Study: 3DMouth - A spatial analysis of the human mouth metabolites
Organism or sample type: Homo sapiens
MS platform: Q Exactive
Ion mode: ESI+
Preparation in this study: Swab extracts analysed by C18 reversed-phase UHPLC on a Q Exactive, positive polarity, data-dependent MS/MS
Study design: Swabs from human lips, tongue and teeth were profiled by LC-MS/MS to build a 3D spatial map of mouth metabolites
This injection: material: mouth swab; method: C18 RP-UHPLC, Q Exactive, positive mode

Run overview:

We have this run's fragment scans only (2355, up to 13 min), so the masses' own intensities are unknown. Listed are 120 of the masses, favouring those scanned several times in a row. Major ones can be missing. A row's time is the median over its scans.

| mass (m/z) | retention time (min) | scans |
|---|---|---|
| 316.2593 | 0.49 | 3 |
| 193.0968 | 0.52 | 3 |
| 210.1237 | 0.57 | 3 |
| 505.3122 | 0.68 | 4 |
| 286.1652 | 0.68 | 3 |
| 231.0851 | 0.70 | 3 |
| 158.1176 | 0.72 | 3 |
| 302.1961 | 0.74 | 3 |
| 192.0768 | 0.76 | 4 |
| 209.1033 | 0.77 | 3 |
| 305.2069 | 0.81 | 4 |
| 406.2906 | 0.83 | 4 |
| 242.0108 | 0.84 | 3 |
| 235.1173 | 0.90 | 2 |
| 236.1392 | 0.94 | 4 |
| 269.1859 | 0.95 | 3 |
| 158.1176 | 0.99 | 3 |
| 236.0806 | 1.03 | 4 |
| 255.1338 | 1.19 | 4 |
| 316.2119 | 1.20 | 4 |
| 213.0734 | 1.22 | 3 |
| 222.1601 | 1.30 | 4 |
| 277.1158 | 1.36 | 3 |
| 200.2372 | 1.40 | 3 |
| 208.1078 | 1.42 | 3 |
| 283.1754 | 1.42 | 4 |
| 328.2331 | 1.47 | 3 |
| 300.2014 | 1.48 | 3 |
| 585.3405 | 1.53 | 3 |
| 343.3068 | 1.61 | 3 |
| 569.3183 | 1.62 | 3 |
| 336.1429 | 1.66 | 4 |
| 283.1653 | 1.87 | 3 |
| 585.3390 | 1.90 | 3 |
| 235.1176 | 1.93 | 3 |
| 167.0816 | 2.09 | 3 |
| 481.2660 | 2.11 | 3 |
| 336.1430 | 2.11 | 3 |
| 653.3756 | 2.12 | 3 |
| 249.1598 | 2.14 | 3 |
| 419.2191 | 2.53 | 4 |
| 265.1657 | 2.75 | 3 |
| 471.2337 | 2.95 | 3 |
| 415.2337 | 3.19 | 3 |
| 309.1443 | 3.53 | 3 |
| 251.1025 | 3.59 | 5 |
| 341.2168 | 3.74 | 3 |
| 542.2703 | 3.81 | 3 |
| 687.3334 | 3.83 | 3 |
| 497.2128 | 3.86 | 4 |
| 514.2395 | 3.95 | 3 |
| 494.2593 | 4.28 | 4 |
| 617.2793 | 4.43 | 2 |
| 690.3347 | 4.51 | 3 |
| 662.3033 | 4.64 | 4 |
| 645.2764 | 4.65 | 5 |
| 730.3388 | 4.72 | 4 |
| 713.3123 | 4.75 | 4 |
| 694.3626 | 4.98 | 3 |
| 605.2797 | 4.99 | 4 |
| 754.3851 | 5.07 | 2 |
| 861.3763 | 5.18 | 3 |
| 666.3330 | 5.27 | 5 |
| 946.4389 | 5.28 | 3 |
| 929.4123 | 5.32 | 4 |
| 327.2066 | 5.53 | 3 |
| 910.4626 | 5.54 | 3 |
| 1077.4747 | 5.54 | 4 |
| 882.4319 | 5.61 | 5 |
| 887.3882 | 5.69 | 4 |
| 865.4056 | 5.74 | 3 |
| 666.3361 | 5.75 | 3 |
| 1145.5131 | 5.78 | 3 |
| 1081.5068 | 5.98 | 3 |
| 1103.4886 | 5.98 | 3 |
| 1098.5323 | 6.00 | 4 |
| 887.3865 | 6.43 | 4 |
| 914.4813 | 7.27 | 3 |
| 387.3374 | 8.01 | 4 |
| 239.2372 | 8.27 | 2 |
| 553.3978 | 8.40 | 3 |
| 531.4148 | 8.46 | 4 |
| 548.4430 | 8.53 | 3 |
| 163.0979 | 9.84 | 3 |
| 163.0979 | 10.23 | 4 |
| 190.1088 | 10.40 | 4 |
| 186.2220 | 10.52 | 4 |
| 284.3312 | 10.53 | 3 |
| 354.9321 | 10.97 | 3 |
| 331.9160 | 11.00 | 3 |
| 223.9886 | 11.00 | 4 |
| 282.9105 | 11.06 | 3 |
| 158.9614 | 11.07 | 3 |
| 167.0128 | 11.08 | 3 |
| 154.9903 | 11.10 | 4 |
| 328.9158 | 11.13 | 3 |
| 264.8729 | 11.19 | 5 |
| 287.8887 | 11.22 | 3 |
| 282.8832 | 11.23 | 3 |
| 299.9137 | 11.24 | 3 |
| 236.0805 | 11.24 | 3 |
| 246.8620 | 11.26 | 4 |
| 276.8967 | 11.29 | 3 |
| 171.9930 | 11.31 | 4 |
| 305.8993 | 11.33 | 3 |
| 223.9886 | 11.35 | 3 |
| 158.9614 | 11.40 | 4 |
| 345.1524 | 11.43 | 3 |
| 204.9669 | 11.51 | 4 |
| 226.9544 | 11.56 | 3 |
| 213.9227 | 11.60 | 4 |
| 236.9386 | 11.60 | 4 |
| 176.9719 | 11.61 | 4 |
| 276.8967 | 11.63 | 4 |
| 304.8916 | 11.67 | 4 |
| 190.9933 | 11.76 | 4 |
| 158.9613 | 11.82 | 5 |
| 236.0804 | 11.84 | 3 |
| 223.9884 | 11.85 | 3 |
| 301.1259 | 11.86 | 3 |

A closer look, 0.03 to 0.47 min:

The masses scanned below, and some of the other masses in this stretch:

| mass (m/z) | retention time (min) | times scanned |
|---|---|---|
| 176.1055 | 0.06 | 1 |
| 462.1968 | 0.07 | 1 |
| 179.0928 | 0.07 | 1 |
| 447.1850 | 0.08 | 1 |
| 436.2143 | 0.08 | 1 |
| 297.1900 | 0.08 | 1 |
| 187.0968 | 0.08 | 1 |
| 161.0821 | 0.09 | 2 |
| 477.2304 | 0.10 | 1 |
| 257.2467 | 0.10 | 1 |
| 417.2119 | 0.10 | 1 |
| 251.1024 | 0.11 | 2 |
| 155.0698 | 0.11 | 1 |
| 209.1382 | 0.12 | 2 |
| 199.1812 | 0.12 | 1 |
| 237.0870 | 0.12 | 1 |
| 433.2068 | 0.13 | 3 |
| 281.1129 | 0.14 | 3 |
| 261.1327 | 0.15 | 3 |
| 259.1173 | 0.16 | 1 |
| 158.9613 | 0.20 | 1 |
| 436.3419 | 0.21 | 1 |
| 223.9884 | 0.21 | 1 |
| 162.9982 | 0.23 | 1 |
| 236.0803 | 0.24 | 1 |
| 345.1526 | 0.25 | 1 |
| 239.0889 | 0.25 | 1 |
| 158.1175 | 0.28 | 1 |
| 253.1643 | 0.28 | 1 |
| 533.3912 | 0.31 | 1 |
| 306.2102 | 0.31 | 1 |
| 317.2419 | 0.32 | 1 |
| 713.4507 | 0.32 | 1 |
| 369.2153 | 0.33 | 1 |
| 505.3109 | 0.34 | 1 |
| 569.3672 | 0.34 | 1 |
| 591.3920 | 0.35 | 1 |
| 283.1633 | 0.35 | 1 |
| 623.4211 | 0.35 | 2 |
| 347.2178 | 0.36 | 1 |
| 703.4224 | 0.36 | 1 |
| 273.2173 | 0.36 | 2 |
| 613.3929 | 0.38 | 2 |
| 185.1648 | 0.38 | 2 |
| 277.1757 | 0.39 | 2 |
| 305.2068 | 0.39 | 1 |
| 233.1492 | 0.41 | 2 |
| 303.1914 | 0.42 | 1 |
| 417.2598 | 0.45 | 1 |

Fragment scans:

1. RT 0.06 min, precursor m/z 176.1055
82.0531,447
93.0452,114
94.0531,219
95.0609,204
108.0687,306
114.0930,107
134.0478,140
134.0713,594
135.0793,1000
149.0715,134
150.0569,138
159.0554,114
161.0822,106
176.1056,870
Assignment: No annotation.

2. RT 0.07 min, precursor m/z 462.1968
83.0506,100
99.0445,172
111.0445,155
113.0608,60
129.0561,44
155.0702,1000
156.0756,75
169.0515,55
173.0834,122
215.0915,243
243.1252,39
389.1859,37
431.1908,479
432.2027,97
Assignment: Ranked ion formulas (unconfirmed): C20H32NO11+, score 0.40; C18H33NNaO11+, score 0.14.

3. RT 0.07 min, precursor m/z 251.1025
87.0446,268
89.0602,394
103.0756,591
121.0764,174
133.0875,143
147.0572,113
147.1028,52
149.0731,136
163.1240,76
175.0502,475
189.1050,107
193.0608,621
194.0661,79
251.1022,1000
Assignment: Ranked ion formulas (unconfirmed): C12H15N2O4+, score 0.63. Top candidate: [M+H]+ of C12H14N2O4. Assuming C12H15N2O4+: assigned ions: 193.0608 C9H9N2O3+, 189.1050 C11H13N2O+, 175.0502 C9H7N2O2+, 163.1240 C10H15N2+, 149.0731 C8H9N2O+, 147.0572 C8H7N2O+, 121.0764 C7H9N2+, 103.0756 C5H11O2+, 89.0602 C4H9O2+, 87.0446 C4H7O2+.

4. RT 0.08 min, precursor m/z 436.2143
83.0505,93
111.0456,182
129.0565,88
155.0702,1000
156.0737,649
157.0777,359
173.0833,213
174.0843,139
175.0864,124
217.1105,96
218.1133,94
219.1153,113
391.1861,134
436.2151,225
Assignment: Reads as magnesium adduct ion (MgC16H34N3O9+). Confidence 0.76.

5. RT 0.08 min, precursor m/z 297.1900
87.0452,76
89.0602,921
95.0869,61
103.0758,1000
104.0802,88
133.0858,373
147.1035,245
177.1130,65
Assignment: [M+H]+ of C13H28O7; a weak lead is hexaethylene glycol monomethyl ether, COCCOCCOCCOCCOCCOCCO or something close to it. Confidence 0.52. Likely class: Organooxygen compounds.
Peak assignments: 87.0452 C4H7O2+; 89.0602 C4H9O2+; 95.0869 C7H11+; 103.0758 C5H11O2+; 133.0858 C6H13O3+; 147.1035 C7H15O3+; 177.1130 C8H17O4+
Ranked candidates for C13H28O7 [M+H]+: hexaethylene glycol monomethyl ether, COCCOCCOCCOCCOCCOCCO, p=0.45; something else, p=0.55

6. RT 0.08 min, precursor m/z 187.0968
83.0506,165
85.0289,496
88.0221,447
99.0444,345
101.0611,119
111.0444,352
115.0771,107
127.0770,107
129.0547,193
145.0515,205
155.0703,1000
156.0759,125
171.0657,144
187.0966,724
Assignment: Likely formula C9H14O4 ([M+H]+, ion C9H15O4+). Confidence 0.72.
Peak assignments: 83.0506 C5H7O+; 85.0289 C4H5O2+; 99.0444 C5H7O2+; 101.0611 C5H9O2+; 111.0444 C6H7O2+; 115.0771 C6H11O2+; 127.0770 C7H11O2+; 129.0547 C6H9O3+; 145.0515 C6H9O4+; 171.0657 C8H11O4+; 187.0966 C9H15O4+ (precursor)
Ranked candidates for C9H14O4 [M+H]+: 4-(1-methoxyethoxy)-2,5-dimethylfuran-3-one, COC(C)OC1=C(C)OC(C)C1=O, p=0.16; something else, p=0.84

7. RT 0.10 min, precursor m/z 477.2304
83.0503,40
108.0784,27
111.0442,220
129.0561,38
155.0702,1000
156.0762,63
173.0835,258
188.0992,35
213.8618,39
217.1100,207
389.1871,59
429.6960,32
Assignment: Likely formula C22H36O11 ([M+H]+, ion C22H37O11+). Confidence 0.77.
Peak assignments: 111.0442 C6H7O2+; 173.0835 C8H13O4+; 217.1100 C10H17O5+
Ranked candidates for C22H36O11 [M+H]+: O=C1CCCCC(=O)OCCOCCOC(=O)CCCCC(=O)OCCOCCOCCO1 (in silico), p=0.20; something else, p=0.80

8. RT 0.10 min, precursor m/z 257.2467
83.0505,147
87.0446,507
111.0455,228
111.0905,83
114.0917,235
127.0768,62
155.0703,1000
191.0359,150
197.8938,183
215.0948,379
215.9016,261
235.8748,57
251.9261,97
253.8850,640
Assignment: Reads as inorganic or metal-containing ion. A better scan would help confirm this. Confidence 0.75.

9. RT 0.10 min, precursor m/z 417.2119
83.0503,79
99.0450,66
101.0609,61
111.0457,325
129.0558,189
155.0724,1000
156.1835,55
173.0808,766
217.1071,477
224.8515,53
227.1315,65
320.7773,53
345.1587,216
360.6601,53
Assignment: Likely formula C20H32O9 ([M+H]+, ion C20H33O9+). Confidence 0.72.
Peak assignments: 83.0503 C5H7O+; 99.0450 C5H7O2+; 101.0609 C5H9O2+; 111.0457 C6H7O2+; 129.0558 C6H9O3+; 173.0808 C8H13O4+; 217.1071 C10H17O5+; 345.1587 C16H25O8+
Ranked candidates for C20H32O9 [M+H]+: O=C1CCCCC(=O)OCCOCCOC(=O)CCCCC(=O)OCCCCO1 (in silico), p=0.12; CC1CCOC(=O)CCCCC(=O)OCCOCCOC(=O)CCCCC(=O)O1 (in silico), p=0.03; something else, p=0.85

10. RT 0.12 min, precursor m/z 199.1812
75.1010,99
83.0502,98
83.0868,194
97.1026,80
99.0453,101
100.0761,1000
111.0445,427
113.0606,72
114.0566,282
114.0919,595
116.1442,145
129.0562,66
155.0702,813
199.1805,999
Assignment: Ion formula probably C11H23N2O+. A better scan would help confirm this. Confidence 0.71.
Peak assignments: 83.0502 C5H7O+; 83.0868 C6H11+; 97.1026 C7H13+; 100.0761 C5H10NO+; 114.0919 C6H12NO+; 116.1442 C7H18N+; 199.1805 C11H23N2O+ (precursor)

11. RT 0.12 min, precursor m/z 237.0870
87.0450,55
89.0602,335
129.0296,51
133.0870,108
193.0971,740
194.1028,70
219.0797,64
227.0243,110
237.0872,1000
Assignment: Mass differences fit CO2 to 193.0971. Ranked ion formulas (unconfirmed): C11H13N2O4+, score 0.89. Top candidate: [M+H]+ of C11H12N2O4. Assuming C11H13N2O4+: peaks explained: 219.0797 C11H11N2O3+, 193.0971 C10H13N2O2+, 129.0296 C4H5N2O3+, 89.0602 C4H9O2+, 87.0450 C4H7O2+.

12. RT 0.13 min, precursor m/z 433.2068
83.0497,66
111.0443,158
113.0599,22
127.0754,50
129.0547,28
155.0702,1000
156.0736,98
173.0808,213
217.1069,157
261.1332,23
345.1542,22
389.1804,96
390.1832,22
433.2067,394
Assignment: [M+H]+ of C20H32O10; best candidate, uncertain: 1,4,7,14,17,20-hexaoxacyclohexacosane-8,13,21,26-tetrone, O=C1CCCCC(=O)OCCOCCOC(=O)CCCCC(=O)OCCOCCO1. Confidence 0.67. Likely class: Carboxylic acids and derivatives.
Peak assignments: 83.0497 C5H7O+; 111.0443 C6H7O2+; 127.0754 C7H11O2+; 173.0808 C8H13O4+; 217.1069 C10H17O5+; 389.1804 C18H29O9+; 433.2067 C20H33O10+ (precursor)
Ranked candidates for C20H32O10 [M+H]+: 1,4,7,14,17,20-hexaoxacyclohexacosane-8,13,21,26-tetrone, O=C1CCCCC(=O)OCCOCCOC(=O)CCCCC(=O)OCCOCCO1, p=0.67; something else, p=0.33

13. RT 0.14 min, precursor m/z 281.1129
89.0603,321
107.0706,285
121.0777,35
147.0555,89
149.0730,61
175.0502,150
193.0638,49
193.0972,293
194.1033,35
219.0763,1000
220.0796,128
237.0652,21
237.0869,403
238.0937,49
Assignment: Ranked ion formulas (unconfirmed): C13H17N2O5+, score 0.74. Top candidate: [M+H]+ of C13H16N2O5. Assuming C13H17N2O5+: assigned ions: 237.0869 C11H13N2O4+, 219.0763 C11H11N2O3+, 193.0972 C10H13N2O2+, 175.0502 C9H7N2O2+, 149.0730 C8H9N2O+, 147.0555 C8H7N2O+, 107.0706 C4H11O3+, 89.0603 C4H9O2+.

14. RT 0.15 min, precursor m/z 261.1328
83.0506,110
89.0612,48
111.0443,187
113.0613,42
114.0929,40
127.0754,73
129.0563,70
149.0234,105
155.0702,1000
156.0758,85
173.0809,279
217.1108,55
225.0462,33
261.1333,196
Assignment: Reads as magnesium adduct ion (MgC12H19N3O2+). Confidence 0.65.

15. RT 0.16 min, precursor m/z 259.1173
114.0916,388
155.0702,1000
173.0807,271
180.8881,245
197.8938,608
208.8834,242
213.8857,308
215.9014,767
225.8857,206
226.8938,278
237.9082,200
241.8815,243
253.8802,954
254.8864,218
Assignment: Ion formula probably C12H19O6+. Much of the strong signal is not assigned to this ion.

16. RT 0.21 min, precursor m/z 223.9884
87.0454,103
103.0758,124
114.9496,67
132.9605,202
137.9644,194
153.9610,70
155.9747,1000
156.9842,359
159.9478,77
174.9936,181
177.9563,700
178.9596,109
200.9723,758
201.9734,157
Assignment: Reads as inorganic or metal-containing ion. Confidence 0.80.

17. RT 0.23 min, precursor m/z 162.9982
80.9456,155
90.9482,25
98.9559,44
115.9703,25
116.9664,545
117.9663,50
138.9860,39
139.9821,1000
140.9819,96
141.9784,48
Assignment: Reads as inorganic or metal-containing ion. Confidence 0.80.

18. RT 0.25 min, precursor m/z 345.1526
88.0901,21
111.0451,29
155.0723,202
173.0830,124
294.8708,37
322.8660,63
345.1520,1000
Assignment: Ion formula probably C16H25O8+. Another ion of the same compound would help confirm this. Confidence 0.53.
Peak assignments: 111.0451 C6H7O2+; 173.0830 C8H13O4+; 345.1520 C16H25O8+ (precursor)

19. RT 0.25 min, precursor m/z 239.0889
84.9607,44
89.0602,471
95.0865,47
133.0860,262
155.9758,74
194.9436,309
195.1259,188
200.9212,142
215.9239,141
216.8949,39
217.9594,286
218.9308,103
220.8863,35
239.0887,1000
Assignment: Ion formula probably C10H16NaO5+. Another ion of the same compound would help confirm this.

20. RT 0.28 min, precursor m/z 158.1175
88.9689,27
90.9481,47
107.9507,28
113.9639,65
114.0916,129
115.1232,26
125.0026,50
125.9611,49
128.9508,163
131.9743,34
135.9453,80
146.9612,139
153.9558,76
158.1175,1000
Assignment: Composition C8H16NO2+; not identified further. A better scan would help confirm this.

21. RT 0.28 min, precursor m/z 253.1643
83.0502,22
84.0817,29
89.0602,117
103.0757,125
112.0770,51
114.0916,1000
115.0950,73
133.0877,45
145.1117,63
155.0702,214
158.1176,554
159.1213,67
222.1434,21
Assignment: Ion formula probably C11H25O6+. Much of the strong signal is not assigned to this ion.

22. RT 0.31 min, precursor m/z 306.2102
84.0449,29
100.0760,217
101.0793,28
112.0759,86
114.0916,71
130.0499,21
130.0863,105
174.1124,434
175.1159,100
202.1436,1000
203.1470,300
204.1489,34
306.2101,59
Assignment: Ranked ion formulas (unconfirmed): C15H32NO3S+, score 0.49; C18H28NO3+, score 0.13.

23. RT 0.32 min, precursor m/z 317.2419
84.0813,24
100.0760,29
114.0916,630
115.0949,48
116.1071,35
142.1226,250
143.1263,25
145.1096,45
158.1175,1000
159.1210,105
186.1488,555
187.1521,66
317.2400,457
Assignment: Ranked ion formulas (unconfirmed): C16H33N2O4+, score 0.21.

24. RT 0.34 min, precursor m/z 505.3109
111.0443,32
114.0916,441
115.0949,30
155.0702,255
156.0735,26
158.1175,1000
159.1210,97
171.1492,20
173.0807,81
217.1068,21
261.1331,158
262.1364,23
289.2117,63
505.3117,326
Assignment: Ion formula probably C24H45N2O9+. Confidence 0.50.
Peak assignments: 114.0916 C6H12NO+; 158.1175 C8H16NO2+; 173.0807 C8H13O4+; 261.1331 C12H21O6+; 289.2117 C14H29N2O4+; 505.3117 C24H45N2O9+ (precursor)

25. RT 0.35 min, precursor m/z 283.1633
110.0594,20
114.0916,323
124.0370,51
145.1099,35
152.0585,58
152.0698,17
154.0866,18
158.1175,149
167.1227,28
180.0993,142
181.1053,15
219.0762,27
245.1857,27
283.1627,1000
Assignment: Ion formula probably C12H24N2NaO4+. Another ion of the same compound would help confirm this. Confidence 0.82.
Peak assignments: 114.0916 C6H12NO+; 124.0370 C4H7NNaO2+; 154.0866 C8H12NO2+; 158.1175 C8H16NO2+; 180.0993 C8H15NNaO2+; 283.1627 C12H24N2NaO4+ (precursor)

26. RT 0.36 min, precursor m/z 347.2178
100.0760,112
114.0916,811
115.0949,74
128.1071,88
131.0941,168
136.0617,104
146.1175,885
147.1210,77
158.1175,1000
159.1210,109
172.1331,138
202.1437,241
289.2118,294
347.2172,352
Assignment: Ranked ion formulas (unconfirmed): C16H31N2O6+, score 0.27.

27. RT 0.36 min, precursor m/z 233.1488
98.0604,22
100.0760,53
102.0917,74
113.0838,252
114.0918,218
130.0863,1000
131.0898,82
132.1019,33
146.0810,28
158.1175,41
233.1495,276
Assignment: Likely formula C10H20N2O4 ([M+H]+, ion C10H21N2O4+). Confidence 0.88.
Peak assignments: 100.0760 C5H10NO+; 102.0917 C5H12NO+; 114.0918 C6H12NO+; 130.0863 C6H12NO2+; 158.1175 C8H16NO2+; 233.1495 C10H21N2O4+ (precursor)
Ranked candidates for C10H20N2O4 [M+H]+: [O-][N+]1(CC[N+]2([O-])CCOCC2)CCOCC1 (in silico), p=0.12; something else, p=0.88

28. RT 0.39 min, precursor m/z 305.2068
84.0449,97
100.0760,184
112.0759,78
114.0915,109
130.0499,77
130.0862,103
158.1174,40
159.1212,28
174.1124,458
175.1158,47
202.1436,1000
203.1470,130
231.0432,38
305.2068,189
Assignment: Ranked ion formulas (unconfirmed): C14H29N2O5+, score 0.86. Top candidate: [M+H]+ of C14H28N2O5. Assuming C14H29N2O5+: peaks explained: 202.1436 C10H20NO3+, 174.1124 C8H16NO3+, 158.1174 C8H16NO2+, 130.0862 C6H12NO2+, 130.0499 C5H8NO3+, 114.0915 C6H12NO+, 112.0759 C6H10NO+, 100.0760 C5H10NO+, 84.0449 C4H6NO+.

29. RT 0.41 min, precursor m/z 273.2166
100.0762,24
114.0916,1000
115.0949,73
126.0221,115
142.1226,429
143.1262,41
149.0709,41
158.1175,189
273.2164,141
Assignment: Ranked ion formulas (unconfirmed): C14H29N2O3+, score 0.58. Top candidate: [M+H]+ of C14H28N2O3. Assuming C14H29N2O3+: assigned product ions: 158.1175 C8H16NO2+, 142.1226 C8H16NO+, 114.0916 C6H12NO+.

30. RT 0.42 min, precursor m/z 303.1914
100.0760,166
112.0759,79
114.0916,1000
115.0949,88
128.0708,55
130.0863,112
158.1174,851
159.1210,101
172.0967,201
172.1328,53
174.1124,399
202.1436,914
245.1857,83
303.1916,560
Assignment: Ranked ion formulas (unconfirmed): C14H27N2O5+, score 0.44.

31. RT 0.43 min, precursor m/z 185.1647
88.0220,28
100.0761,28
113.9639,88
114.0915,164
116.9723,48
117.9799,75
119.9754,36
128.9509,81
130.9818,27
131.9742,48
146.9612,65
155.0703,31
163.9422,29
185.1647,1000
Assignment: Ion formula probably C10H21N2O+.

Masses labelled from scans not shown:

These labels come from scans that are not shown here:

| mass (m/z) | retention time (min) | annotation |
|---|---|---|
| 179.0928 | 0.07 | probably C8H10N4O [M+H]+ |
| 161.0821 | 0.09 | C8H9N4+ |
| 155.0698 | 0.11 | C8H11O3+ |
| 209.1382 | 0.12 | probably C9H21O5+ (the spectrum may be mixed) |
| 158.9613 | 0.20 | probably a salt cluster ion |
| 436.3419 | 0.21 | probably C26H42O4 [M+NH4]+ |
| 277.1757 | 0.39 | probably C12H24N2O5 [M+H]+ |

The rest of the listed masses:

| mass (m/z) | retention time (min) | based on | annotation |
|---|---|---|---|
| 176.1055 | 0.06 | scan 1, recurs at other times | unlabelled (perhaps background, or a peak's tail) |
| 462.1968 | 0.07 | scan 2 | unlabelled |
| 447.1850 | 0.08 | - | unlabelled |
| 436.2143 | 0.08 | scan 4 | probably a magnesium adduct ion |
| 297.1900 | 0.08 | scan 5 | tentatively hexaethylene glycol monomethyl ether or an isomer, C13H28O7 [M+H]+, usually a lab contaminant |
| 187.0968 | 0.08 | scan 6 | probably C9H14O4 [M+H]+ |
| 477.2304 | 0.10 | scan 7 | probably C22H36O11 [M+H]+ |
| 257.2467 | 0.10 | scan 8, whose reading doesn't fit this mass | unlabelled |
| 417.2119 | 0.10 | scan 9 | probably C20H32O9 [M+H]+ |
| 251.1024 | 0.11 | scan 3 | unlabelled |
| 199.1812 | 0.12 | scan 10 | tentatively C11H23N2O+ |
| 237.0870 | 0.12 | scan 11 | unlabelled |
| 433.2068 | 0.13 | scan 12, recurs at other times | tentatively 1,4,7,14,17,20-hexaoxacyclohexacosane-8,13,21,26-tetrone, C20H32O10 [M+H]+, usually a lab contaminant (perhaps background, or a peak's tail) |
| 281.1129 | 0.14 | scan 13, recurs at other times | unlabelled (perhaps background, or a peak's tail) |
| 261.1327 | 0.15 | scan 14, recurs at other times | probably a magnesium adduct ion (perhaps background, or a peak's tail) |
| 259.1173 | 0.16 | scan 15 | tentatively C12H19O6+ (the spectrum may be mixed) |
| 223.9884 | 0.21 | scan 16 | probably an inorganic or metal-containing ion |
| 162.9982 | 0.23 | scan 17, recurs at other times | probably an inorganic or metal-containing ion (perhaps background, or a peak's tail) |
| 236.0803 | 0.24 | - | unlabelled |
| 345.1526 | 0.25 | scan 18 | tentatively C16H25O8+ |
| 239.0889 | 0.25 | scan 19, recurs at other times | tentatively C10H16NaO5+ (perhaps background, or a peak's tail) |
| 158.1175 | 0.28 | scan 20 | probably C8H16NO2+ |
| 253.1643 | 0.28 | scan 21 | tentatively C11H25O6+ (the spectrum may be mixed) |
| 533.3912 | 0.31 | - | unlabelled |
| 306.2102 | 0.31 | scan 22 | unlabelled |
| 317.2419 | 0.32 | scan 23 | unlabelled |
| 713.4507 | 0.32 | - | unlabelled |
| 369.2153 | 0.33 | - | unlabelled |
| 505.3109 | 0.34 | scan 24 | tentatively C24H45N2O9+ |
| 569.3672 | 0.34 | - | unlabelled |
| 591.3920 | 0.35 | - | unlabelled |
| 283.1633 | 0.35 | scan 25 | tentatively C12H24N2NaO4+ |
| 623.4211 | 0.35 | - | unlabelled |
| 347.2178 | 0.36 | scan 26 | unlabelled |
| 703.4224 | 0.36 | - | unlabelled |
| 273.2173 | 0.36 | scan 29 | unlabelled |
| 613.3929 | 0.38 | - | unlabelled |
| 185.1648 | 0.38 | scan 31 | tentatively C10H21N2O+ |
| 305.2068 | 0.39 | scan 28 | unlabelled |
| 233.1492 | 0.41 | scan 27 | probably C10H20N2O4 [M+H]+ |
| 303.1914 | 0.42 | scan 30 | unlabelled |
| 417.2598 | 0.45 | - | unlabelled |